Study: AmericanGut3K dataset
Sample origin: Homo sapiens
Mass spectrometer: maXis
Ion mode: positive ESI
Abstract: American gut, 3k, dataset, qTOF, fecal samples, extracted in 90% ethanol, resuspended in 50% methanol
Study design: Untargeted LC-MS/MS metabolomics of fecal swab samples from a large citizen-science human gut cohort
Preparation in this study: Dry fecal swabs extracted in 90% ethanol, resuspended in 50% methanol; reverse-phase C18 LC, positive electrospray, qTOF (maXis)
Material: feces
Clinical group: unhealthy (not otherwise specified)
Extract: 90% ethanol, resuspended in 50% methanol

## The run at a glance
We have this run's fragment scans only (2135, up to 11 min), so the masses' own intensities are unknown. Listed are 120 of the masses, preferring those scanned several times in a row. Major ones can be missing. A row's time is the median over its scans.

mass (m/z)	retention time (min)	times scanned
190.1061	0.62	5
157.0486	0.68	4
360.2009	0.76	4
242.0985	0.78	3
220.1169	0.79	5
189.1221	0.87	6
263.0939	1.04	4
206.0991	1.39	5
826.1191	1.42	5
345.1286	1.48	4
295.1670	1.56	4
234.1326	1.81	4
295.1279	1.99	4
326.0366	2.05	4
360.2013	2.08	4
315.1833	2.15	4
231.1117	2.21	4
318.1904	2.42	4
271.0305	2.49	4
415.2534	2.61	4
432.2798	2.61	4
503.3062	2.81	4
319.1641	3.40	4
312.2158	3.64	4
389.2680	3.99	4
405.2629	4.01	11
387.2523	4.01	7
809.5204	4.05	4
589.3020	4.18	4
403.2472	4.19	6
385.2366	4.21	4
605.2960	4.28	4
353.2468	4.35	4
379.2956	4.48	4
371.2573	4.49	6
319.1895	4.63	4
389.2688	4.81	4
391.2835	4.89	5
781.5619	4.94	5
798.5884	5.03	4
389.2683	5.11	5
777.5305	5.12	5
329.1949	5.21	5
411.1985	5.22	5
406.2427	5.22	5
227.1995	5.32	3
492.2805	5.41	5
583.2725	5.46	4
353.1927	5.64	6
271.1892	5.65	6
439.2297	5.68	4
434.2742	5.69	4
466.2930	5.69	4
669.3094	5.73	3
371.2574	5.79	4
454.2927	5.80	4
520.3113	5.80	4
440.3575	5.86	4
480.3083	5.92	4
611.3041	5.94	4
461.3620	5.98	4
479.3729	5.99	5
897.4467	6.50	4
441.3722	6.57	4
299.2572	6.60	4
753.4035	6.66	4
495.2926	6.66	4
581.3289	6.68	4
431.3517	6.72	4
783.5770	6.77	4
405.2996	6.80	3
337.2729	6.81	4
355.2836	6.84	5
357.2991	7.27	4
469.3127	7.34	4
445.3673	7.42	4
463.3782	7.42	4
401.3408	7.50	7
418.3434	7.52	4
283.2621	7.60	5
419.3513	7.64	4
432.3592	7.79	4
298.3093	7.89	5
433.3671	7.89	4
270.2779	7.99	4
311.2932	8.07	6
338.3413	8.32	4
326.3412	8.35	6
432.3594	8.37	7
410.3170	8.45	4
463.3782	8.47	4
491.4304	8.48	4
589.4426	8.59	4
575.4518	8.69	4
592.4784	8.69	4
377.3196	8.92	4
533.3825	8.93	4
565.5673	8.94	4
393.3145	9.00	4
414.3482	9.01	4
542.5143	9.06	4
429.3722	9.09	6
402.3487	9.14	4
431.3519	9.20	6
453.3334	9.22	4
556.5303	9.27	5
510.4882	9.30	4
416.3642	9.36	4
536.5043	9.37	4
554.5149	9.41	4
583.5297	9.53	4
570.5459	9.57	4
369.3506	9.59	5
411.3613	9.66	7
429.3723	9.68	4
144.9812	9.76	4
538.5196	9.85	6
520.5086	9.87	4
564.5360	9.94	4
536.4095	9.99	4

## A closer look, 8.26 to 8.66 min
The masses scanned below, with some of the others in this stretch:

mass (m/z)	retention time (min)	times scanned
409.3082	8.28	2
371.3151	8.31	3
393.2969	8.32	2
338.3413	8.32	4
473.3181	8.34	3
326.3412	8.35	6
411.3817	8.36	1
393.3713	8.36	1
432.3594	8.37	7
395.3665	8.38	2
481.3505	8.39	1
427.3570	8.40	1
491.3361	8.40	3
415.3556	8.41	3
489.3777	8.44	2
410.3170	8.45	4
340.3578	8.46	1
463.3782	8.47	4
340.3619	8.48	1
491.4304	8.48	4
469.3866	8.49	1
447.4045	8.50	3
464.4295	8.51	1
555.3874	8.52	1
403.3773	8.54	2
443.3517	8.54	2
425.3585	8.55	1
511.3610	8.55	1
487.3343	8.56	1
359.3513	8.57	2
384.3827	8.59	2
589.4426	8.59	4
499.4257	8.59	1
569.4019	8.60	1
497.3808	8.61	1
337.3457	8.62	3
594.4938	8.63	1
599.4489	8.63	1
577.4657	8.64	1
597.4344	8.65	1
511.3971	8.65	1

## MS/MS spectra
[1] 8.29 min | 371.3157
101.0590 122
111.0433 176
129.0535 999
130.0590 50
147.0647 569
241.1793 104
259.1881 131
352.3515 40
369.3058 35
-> Formula C22H42O4, ion [M+H]+. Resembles Di(2-ethylhexyl) adipate (CCCCC(CC)COC(=O)CCCCC(=O)OCC(CC)CCCC) but not peak for peak; possibly an isomer.
Assigned peaks: 101.0590 = C5H9O2+ | 111.0433 = C6H7O2+ | 129.0535 = C6H9O3+ | 147.0647 = C6H11O4+ | 241.1793 = C14H25O3+ | 259.1881 = C14H27O4+

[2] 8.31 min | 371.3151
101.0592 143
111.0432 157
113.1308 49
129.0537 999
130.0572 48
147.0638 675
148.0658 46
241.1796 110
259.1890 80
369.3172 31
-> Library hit: Di(2-ethylhexyl) adipate; C22H42O4; [M+H]+; CCCCC(CC)COC(=O)CCCCC(=O)OCC(CC)CCCC.
Assigned peaks: 101.0592 = C5H9O2+ | 111.0432 = C6H7O2+ | 129.0537 = C6H9O3+ | 147.0638 = C6H11O4+ | 241.1796 = C14H25O3+ (piece *C(=O)CCCCC(=O)OCC(CC)CCCC) | 259.1890 = C14H27O4+ (piece *OC(=O)CCCCC(=O)OCC(CC)CCCC)

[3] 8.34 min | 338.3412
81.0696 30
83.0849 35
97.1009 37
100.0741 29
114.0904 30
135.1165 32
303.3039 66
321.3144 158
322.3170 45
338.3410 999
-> Lipid FA 22:1 amide (C22H43NO, [M+H]+), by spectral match.
Assigned peaks: 81.0696 = C6H9+ | 83.0849 = C6H11+ | 97.1009 = C7H13+ | 100.0741 = C5H10NO+ | 114.0904 = C6H12NO+ | 135.1165 = C10H15+ | 303.3039 = C22H39+ (H2O + NH3 lost) | 321.3144 = C22H41O+ (NH3 lost) | 338.3410 = precursor

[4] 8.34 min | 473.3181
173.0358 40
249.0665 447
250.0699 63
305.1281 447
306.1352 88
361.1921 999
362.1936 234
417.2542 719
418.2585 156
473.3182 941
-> C29H46O3P+; most likely C29H45O3P as [M+H]+. No structure assigned.
Assigned peaks: 305.1281 = C17H22O3P+ | 361.1921 = C21H30O3P+ | 417.2542 = C25H38O3P+ (C4H8 lost) | 473.3182 = precursor
Ranked candidates for C29H45O3P [M+H]+: 0.25 CC(C)(C)c1ccc(OP(C)(=O)Oc2ccc(C(C)(C)C)cc2C(C)(C)C)c(C(C)(C)C)c1 | 0.14 bis(2,4-ditert-butylphenyl) methyl phosphite, COP(Oc1ccc(C(C)(C)C)cc1C(C)(C)C)Oc1ccc(C(C)(C)C)cc1C(C)(C)C | 0.11 Cc1cc(C(C)(C)C)c(OP(O)Oc2ccc(C(C)(C)C)cc2C(C)(C)C)c(C(C)(C)C)c1 | 0.50 something else

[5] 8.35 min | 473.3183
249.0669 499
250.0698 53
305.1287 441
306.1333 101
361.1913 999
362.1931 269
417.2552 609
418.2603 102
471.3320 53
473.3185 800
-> C29H46O3P+; most likely C29H45O3P as [M+H]+. No structure assigned. Likely class: Benzene and substituted derivatives.
Assigned peaks: 305.1287 = C17H22O3P+ | 361.1913 = C21H30O3P+ | 417.2552 = C25H38O3P+ (C4H8 lost) | 473.3185 = precursor
Ranked candidates for C29H45O3P [M+H]+: 0.25 CC(C)(C)c1ccc(OP(C)(=O)Oc2ccc(C(C)(C)C)cc2C(C)(C)C)c(C(C)(C)C)c1 | 0.14 bis(2,4-ditert-butylphenyl) methyl phosphite, COP(Oc1ccc(C(C)(C)C)cc1C(C)(C)C)Oc1ccc(C(C)(C)C)cc1C(C)(C)C | 0.11 Cc1cc(C(C)(C)C)c(OP(O)Oc2ccc(C(C)(C)C)cc2C(C)(C)C)c(C(C)(C)C)c1 | 0.50 something else

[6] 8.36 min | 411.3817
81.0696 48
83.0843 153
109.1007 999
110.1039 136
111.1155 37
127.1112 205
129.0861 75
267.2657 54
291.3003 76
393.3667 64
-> Composition C26H51O3+; not identified further.
Assigned peaks: 81.0696 = C6H9+ | 83.0843 = C6H11+ | 109.1007 = C8H13+ | 127.1112 = C8H15O+ | 267.2657 = C18H35O+

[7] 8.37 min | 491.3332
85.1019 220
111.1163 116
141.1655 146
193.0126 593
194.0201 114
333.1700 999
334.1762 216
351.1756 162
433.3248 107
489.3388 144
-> Tentative composition C29H47O6+. A better scan would help confirm this.
Assigned peaks: 85.1019 = C6H13+ | 111.1163 = C8H15+ | 193.0126 = C9H5O5+ | 333.1700 = C19H25O5+ | 351.1756 = C19H27O6+

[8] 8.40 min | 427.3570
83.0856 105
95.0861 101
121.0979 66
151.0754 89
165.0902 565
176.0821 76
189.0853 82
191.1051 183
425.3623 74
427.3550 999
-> C29H47O2+; most likely C29H46O2 as [M+H]+. No structure assigned.
Assigned peaks: 83.0856 = C6H11+ | 95.0861 = C7H11+ | 151.0754 = C9H11O2+ | 165.0902 = C10H13O2+ | 191.1051 = C12H15O2+ | 427.3550 = precursor
Ranked candidates for C29H46O2 [M+H]+: 0.32 CC(C)=CCCC(C)=CCCC(C)CCCC1(C)CCc2c(C)c(O)c(C)c(C)c2O1 | 0.15 Cc1c(C)c2c(c(C)c1O)CCC(C)(CCCC(C)CC=CC(C)C=CCC(C)C)O2 | 0.08 C=CC(C(C)CCC=C(C)CCCC(C)C)C1(C)CCc2c(C)c(O)c(C)c(C)c2O1 | 0.03 CC(C)=CCCC(C)CCCC(C)=CCCC1(C)CCc2c(C)c(O)c(C)c(C)c2O1 (in silico) | 0.42 something else

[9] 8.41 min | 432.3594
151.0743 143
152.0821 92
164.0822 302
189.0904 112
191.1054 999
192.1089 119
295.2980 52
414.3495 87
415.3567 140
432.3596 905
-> Tentative formulas, best first: C24H51NO3P+, score 0.09.

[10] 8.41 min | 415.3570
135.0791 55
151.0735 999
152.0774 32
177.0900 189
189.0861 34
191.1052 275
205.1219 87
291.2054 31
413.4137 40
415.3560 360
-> Composition C28H47O2+; not identified further.
Assigned peaks: 135.0791 = C9H11O+ | 151.0735 = C9H11O2+ | 177.0900 = C11H13O2+ | 191.1052 = C12H15O2+ | 205.1219 = C13H17O2+ | 415.3560 = precursor
Ranked candidates for C28H46O2 [M+H]+: 0.14 CC(C)=CCCC(C)CCCC(C)CCCC1(C)CCc2cc(O)c(C)c(C)c2O1 | 0.07 CC(C)=CCCC(C)CCCC(C)CCCC1(C)CCc2c(C)c(O)cc(C)c2O1 | 0.79 something else

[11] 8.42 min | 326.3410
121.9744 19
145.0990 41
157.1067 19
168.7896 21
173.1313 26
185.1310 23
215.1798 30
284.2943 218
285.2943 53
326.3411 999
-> Tentative composition C21H44NO+.
Assigned peaks: 284.2943 = C18H38NO+ (C3H6 lost) | 326.3411 = precursor

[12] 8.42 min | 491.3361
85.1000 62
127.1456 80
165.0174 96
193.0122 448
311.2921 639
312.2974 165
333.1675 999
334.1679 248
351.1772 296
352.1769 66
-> Tentative composition C29H47O6+. A better scan would help confirm this.
Assigned peaks: 85.1000 = C6H13+ | 165.0174 = C8H5O4+ | 193.0122 = C9H5O5+ | 311.2921 = C20H39O2+ | 333.1675 = C19H25O5+ | 351.1772 = C19H27O6+

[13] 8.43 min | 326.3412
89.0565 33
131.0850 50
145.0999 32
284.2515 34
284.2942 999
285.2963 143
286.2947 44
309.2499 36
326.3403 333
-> Tentative composition C21H44NO+.
Assigned peaks: 284.2942 = C18H38NO+ (C3H6 lost) | 326.3403 = precursor
Ranked candidates for C21H43NO [M+H]+: 0.09 N-propan-2-yloctadecanamide, CCCCCCCCCCCCCCCCCC(=O)NC(C)C | 0.04 16-methyl-N-propan-2-ylheptadecanamide, CC(C)CCCCCCCCCCCCCCC(=O)NC(C)C | 0.87 something else

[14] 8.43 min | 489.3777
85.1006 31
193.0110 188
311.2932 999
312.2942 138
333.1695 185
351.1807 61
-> Composition C27H53O7+; not identified further.
Assigned peaks: 311.2932 = C20H39O2+

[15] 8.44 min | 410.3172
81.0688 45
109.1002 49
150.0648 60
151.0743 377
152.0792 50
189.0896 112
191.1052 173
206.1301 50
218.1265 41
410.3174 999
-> Level 4: C28H42O2+.
Assigned peaks: 81.0688 = C6H9+ | 109.1002 = C8H13+ | 151.0743 = C9H11O2+ | 189.0896 = C12H13O2+ | 191.1052 = C12H15O2+ | 410.3174 = precursor

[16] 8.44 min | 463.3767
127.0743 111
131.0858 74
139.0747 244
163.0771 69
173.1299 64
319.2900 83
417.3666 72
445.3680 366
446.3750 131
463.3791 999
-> Tentative composition C29H51O4+.
Assigned peaks: 127.0743 = C7H11O2+ | 131.0858 = C10H11+ | 139.0747 = C8H11O2+ | 445.3680 = C29H49O3+ (H2O lost) | 463.3791 = precursor

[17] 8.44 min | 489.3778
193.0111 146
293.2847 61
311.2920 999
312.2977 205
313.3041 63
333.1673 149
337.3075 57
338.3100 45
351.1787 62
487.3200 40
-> Tentative composition C27H53O7+.
Assigned peaks: 293.2847 = C20H37O+ | 311.2920 = C20H39O2+ | 337.3075 = C22H41O2+

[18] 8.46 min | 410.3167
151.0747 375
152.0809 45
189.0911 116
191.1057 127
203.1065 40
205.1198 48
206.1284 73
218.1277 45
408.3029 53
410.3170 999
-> Formula only (level 4): ion C28H42O2+; adduct uncertain.
Assigned peaks: 151.0747 = C9H11O2+ | 189.0911 = C12H13O2+ | 191.1057 = C12H15O2+ | 203.1065 = C13H15O2+ | 205.1198 = C13H17O2+ | 410.3170 = precursor

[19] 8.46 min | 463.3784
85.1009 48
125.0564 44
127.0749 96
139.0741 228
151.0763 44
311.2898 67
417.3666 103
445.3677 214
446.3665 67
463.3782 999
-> Tentative composition C29H51O4+.
Assigned peaks: 85.1009 = C6H13+ | 127.0749 = C7H11O2+ | 139.0741 = C8H11O2+ | 445.3677 = C29H49O3+ (H2O lost) | 463.3782 = precursor

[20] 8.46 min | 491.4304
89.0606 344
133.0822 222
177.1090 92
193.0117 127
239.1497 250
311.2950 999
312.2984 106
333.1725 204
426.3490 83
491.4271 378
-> Composition C28H59O6+; not identified further. A better scan would help confirm this. Much of the strong signal is not assigned to this ion.

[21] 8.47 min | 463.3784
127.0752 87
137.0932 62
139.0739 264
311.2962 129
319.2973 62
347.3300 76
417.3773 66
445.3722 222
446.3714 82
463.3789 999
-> Tentative composition C29H51O4+.
Assigned peaks: 127.0752 = C7H11O2+ | 139.0739 = C8H11O2+ | 319.2973 = C22H39O+ | 347.3300 = C24H43O+ | 463.3789 = precursor

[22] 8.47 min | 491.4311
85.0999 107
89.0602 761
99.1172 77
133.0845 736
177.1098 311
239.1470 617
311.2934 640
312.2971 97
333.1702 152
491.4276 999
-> C28H59O6+; most likely C28H58O6 as [M+H]+. No structure assigned. Likely class: Organooxygen compounds.
Assigned peaks: 85.0999 = C6H13+ | 99.1172 = C7H15+ | 239.1470 = C10H23O6+ | 491.4276 = precursor
Ranked candidates for C28H58O6 [M+H]+: 0.46 2-[2-[2-[2-(2-octadecoxyethoxy)ethoxy]ethoxy]ethoxy]ethanol, CCCCCCCCCCCCCCCCCCOCCOCCOCCOCCOCCO | 0.54 something else

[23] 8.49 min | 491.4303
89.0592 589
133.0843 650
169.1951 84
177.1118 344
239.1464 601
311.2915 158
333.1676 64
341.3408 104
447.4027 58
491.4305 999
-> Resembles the [M+H]+ spectrum of Laureth-5 (CCCCCCCCCCCCOCCOCCOCCOCCOCCO, m/z 407.3367); the precursor differs by +C6H12. Likely C28H58O6, observed as [M+H]+. Reads as C6H12 more (longer chain). The link is tentative.
Assigned peaks: 169.1951 = C12H25+ | 239.1464 = C10H23O6+ | 491.4305 = precursor

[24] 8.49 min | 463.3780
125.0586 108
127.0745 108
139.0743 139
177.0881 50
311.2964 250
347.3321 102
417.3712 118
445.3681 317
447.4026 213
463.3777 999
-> Tentative composition C29H51O4+.
Assigned peaks: 125.0586 = C7H9O2+ | 127.0745 = C7H11O2+ | 139.0743 = C8H11O2+ | 417.3712 = C28H49O2+ (CH2O2 lost) | 445.3681 = C29H49O3+ (H2O lost) | 463.3777 = precursor

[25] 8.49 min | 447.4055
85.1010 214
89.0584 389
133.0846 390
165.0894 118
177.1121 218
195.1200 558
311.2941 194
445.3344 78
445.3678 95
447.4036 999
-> Tentatively 2-[2-[2-(2-octadecoxyethoxy)ethoxy]ethoxy]ethanol, CCCCCCCCCCCCCCCCCCOCCOCCOCCOCCO or a related isomer (C26H54O5, [M+H]+).
Assigned peaks: 85.1010 = C6H13+ | 195.1200 = C8H19O5+ | 447.4036 = precursor

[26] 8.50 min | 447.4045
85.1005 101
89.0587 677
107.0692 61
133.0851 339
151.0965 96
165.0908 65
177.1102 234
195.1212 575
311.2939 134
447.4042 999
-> C26H55O5+; most likely C26H54O5 as [M+H]+. No structure assigned.
Assigned peaks: 85.1005 = C6H13+ | 107.0692 = C4H11O3+ | 151.0965 = C6H15O4+ | 195.1212 = C8H19O5+ | 447.4042 = precursor
Ranked candidates for C26H54O5 [M+H]+: 0.49 2-[2-[2-(2-octadecoxyethoxy)ethoxy]ethoxy]ethanol, CCCCCCCCCCCCCCCCCCOCCOCCOCCOCCO | 0.51 something else

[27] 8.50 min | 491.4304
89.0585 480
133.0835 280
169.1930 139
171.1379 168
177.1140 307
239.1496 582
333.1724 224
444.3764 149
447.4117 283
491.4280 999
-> C28H59O6+; most likely C28H58O6 as [M+H]+. No structure assigned.

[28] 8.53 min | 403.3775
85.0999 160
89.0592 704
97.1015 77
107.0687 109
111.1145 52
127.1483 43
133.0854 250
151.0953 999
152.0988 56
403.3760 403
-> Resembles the [M+H]+ spectrum of Triethylene Glycol Monododecyl Ether (CCCCCCCCCCCCOCCOCCOCCO, m/z 319.2843); the precursor differs by +C6H12. Ion C24H51O4+, neutral C24H50O4. Most simply C6H12 more (longer chain), position undetermined. The link is tentative.
Assigned peaks: 85.0999 = C6H13+ | 97.1015 = C7H13+ | 107.0687 = C4H11O3+ | 151.0953 = C6H15O4+ | 403.3760 = precursor

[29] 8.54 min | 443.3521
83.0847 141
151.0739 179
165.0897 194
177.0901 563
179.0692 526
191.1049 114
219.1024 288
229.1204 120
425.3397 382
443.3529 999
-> Tentative composition C29H47O3+.
Assigned peaks: 83.0847 = C6H11+ | 151.0739 = C9H11O2+ | 165.0897 = C10H13O2+ | 177.0901 = C11H13O2+ | 179.0692 = C10H11O3+ | 191.1049 = C12H15O2+ | 229.1204 = C15H17O2+ | 425.3397 = C29H45O2+ (H2O lost) | 443.3529 = precursor
Ranked candidates for C29H46O3 [M+H]+: 0.22 CC(C)=CCCC(C)=CCCC(C)=CCCC(C)(O)CCc1c(C)c(O)c(C)c(C)c1O | 0.08 CC(C)=CCCC(C)=CCCC(C)=CCCC(C)(O)CCc1c(C)c(C)c(O)c(O)c1C | 0.07 CCC(C)=CCCC(C)=CCCC(C)=CCC(C)(O)CCc1c(C)c(O)c(C)c(C)c1O | 0.63 something else

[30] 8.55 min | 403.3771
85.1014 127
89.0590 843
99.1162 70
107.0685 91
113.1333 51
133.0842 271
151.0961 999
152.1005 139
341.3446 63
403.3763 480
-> Composition C24H51O4+; not identified further. Likely class: Organooxygen compounds.
Assigned peaks: 85.1014 = C6H13+ | 99.1162 = C7H15+ | 107.0685 = C4H11O3+ | 113.1333 = C8H17+ | 151.0961 = C6H15O4+ | 403.3763 = precursor

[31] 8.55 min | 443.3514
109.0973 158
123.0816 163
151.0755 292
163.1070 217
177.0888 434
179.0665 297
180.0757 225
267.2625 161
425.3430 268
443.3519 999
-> Composition C29H47O3+; not identified further.

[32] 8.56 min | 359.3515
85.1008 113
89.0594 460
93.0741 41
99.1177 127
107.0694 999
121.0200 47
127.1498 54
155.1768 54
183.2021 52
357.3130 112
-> C22H47O3+; most likely C22H46O3 as [M+H]+. No structure assigned. A better scan would help confirm this.
Assigned peaks: 85.1008 = C6H13+ | 99.1177 = C7H15+ | 107.0694 = C4H11O3+
Ranked candidates for C22H46O3 [M+H]+: 0.46 2-(2-octadecoxyethoxy)ethanol, CCCCCCCCCCCCCCCCCCOCCOCCO | 0.03 2-[2-(16-methylheptadecoxy)ethoxy]ethanol, CC(C)CCCCCCCCCCCCCCCOCCOCCO | 0.03 2-methoxy-3-octadecoxypropan-1-ol, CCCCCCCCCCCCCCCCCCOCC(CO)OC | 0.48 something else

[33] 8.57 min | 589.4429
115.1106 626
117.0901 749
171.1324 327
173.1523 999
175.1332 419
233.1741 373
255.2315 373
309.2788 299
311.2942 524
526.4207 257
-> Tentative composition C36H61O6+. A better scan would help confirm this.
Assigned peaks: 115.1106 = C7H15O+ | 117.0901 = C6H13O2+ | 173.1523 = C10H21O2+ | 175.1332 = C9H19O3+ | 233.1741 = C12H25O4+ | 255.2315 = C16H31O2+ | 309.2788 = C20H37O2+ | 311.2942 = C20H39O2+

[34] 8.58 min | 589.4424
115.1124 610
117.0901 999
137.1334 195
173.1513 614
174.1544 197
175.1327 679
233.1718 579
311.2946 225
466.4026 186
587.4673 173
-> Tentative composition C36H61O6+. A better scan would help confirm this.
Assigned peaks: 115.1124 = C7H15O+ | 117.0901 = C6H13O2+ | 173.1513 = C10H21O2+ | 175.1327 = C9H19O3+ | 233.1718 = C12H25O4+ | 311.2946 = C20H39O2+

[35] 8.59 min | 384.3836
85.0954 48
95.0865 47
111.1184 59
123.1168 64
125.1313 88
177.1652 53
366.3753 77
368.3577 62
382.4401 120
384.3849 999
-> Tentative composition C24H50NO2+.

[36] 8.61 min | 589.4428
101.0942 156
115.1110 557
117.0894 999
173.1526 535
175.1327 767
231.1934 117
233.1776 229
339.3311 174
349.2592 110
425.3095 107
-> Tentative composition C36H61O6+. A better scan would help confirm this.
Assigned peaks: 101.0942 = C6H13O+ | 115.1110 = C7H15O+ | 117.0894 = C6H13O2+ | 173.1526 = C10H21O2+ | 175.1327 = C9H19O3+ | 231.1934 = C13H27O3+ | 349.2592 = C18H37O6+

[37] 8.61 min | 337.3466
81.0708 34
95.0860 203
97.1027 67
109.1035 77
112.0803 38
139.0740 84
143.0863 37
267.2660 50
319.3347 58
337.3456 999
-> Tentative composition C23H45O+. A better scan would help confirm this.

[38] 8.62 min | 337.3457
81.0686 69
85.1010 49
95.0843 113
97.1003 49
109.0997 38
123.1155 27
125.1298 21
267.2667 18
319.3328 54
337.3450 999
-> Tentative composition C23H45O+.
Assigned peaks: 81.0686 = C6H9+ | 85.1010 = C6H13+ | 95.0843 = C7H11+ | 97.1003 = C7H13+ | 109.0997 = C8H13+ | 123.1155 = C9H15+ | 267.2667 = C18H35O+ (C5H10 lost) | 319.3328 = C23H43+ (H2O lost) | 337.3450 = precursor

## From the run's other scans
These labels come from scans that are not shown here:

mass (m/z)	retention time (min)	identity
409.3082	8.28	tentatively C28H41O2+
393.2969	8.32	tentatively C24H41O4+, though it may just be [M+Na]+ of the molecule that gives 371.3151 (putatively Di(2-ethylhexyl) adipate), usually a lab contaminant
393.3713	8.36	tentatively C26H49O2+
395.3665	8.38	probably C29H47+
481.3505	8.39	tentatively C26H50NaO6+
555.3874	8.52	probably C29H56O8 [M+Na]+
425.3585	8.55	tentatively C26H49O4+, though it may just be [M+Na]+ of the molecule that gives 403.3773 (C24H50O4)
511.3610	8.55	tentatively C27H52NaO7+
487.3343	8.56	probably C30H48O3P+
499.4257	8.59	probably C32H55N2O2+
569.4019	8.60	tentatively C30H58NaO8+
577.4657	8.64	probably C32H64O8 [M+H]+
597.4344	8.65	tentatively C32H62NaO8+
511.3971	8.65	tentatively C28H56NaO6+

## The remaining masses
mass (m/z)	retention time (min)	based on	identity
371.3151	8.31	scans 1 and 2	putatively Di(2-ethylhexyl) adipate, C22H42O4 [M+H]+, usually a lab contaminant
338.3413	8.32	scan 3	putatively FA 22:1 amide, C22H43NO [M+H]+, usually a lab contaminant
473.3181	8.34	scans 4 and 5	probably C29H45O3P [M+H]+
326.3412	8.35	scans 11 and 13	tentatively C21H44NO+
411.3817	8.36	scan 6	C26H51O3+
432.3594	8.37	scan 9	no label
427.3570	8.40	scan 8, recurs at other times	probably C29H46O2 [M+H]+ (perhaps background, or a peak's tail)
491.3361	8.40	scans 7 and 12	tentatively C29H47O6+
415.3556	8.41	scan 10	C28H47O2+
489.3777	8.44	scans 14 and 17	C27H53O7+
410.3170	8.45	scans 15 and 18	C28H42O2+
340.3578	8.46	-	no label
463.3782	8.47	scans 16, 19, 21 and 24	tentatively C29H51O4+
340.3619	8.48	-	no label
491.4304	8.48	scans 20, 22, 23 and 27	probably C28H58O6 [M+H]+
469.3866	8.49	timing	probably [M+Na]+ of the molecule that gives 447.4045 (C26H54O5), usually a lab contaminant
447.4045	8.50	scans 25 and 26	tentatively 2-[2-[2-(2-octadecoxyethoxy)ethoxy]ethoxy]ethanol or an isomer, C26H54O5 [M+H]+, usually a lab contaminant
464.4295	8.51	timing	probably [M+NH4]+ of the molecule that gives 447.4045 (C26H54O5), usually a lab contaminant
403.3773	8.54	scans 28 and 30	probably C24H50O4 [M+H]+
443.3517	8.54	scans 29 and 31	tentatively C29H47O3+
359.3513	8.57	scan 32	probably C22H46O3 [M+H]+
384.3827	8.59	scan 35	tentatively C24H50NO2+
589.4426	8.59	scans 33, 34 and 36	tentatively C36H61O6+
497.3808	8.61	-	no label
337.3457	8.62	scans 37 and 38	tentatively C23H45O+
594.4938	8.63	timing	probably [M+NH4]+ of the molecule that gives 577.4657 (C32H64O8)
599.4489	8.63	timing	probably [M+Na]+ of the molecule that gives 577.4657 (C32H64O8)

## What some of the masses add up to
- At 8.50 min, 3 masses probably come from one molecule, tentatively 2-[2-[2-(2-octadecoxyethoxy)ethoxy]ethoxy]ethanol or an isomer (C26H54O5), usually a lab contaminant: 447.4045 [M+H]+, 469.3866 [M+Na]+ and 464.4295 [M+NH4]+.
- At 8.64 min, 3 masses probably come from one molecule, C32H64O8: 577.4657 [M+H]+, 599.4489 [M+Na]+ and 594.4938 [M+NH4]+.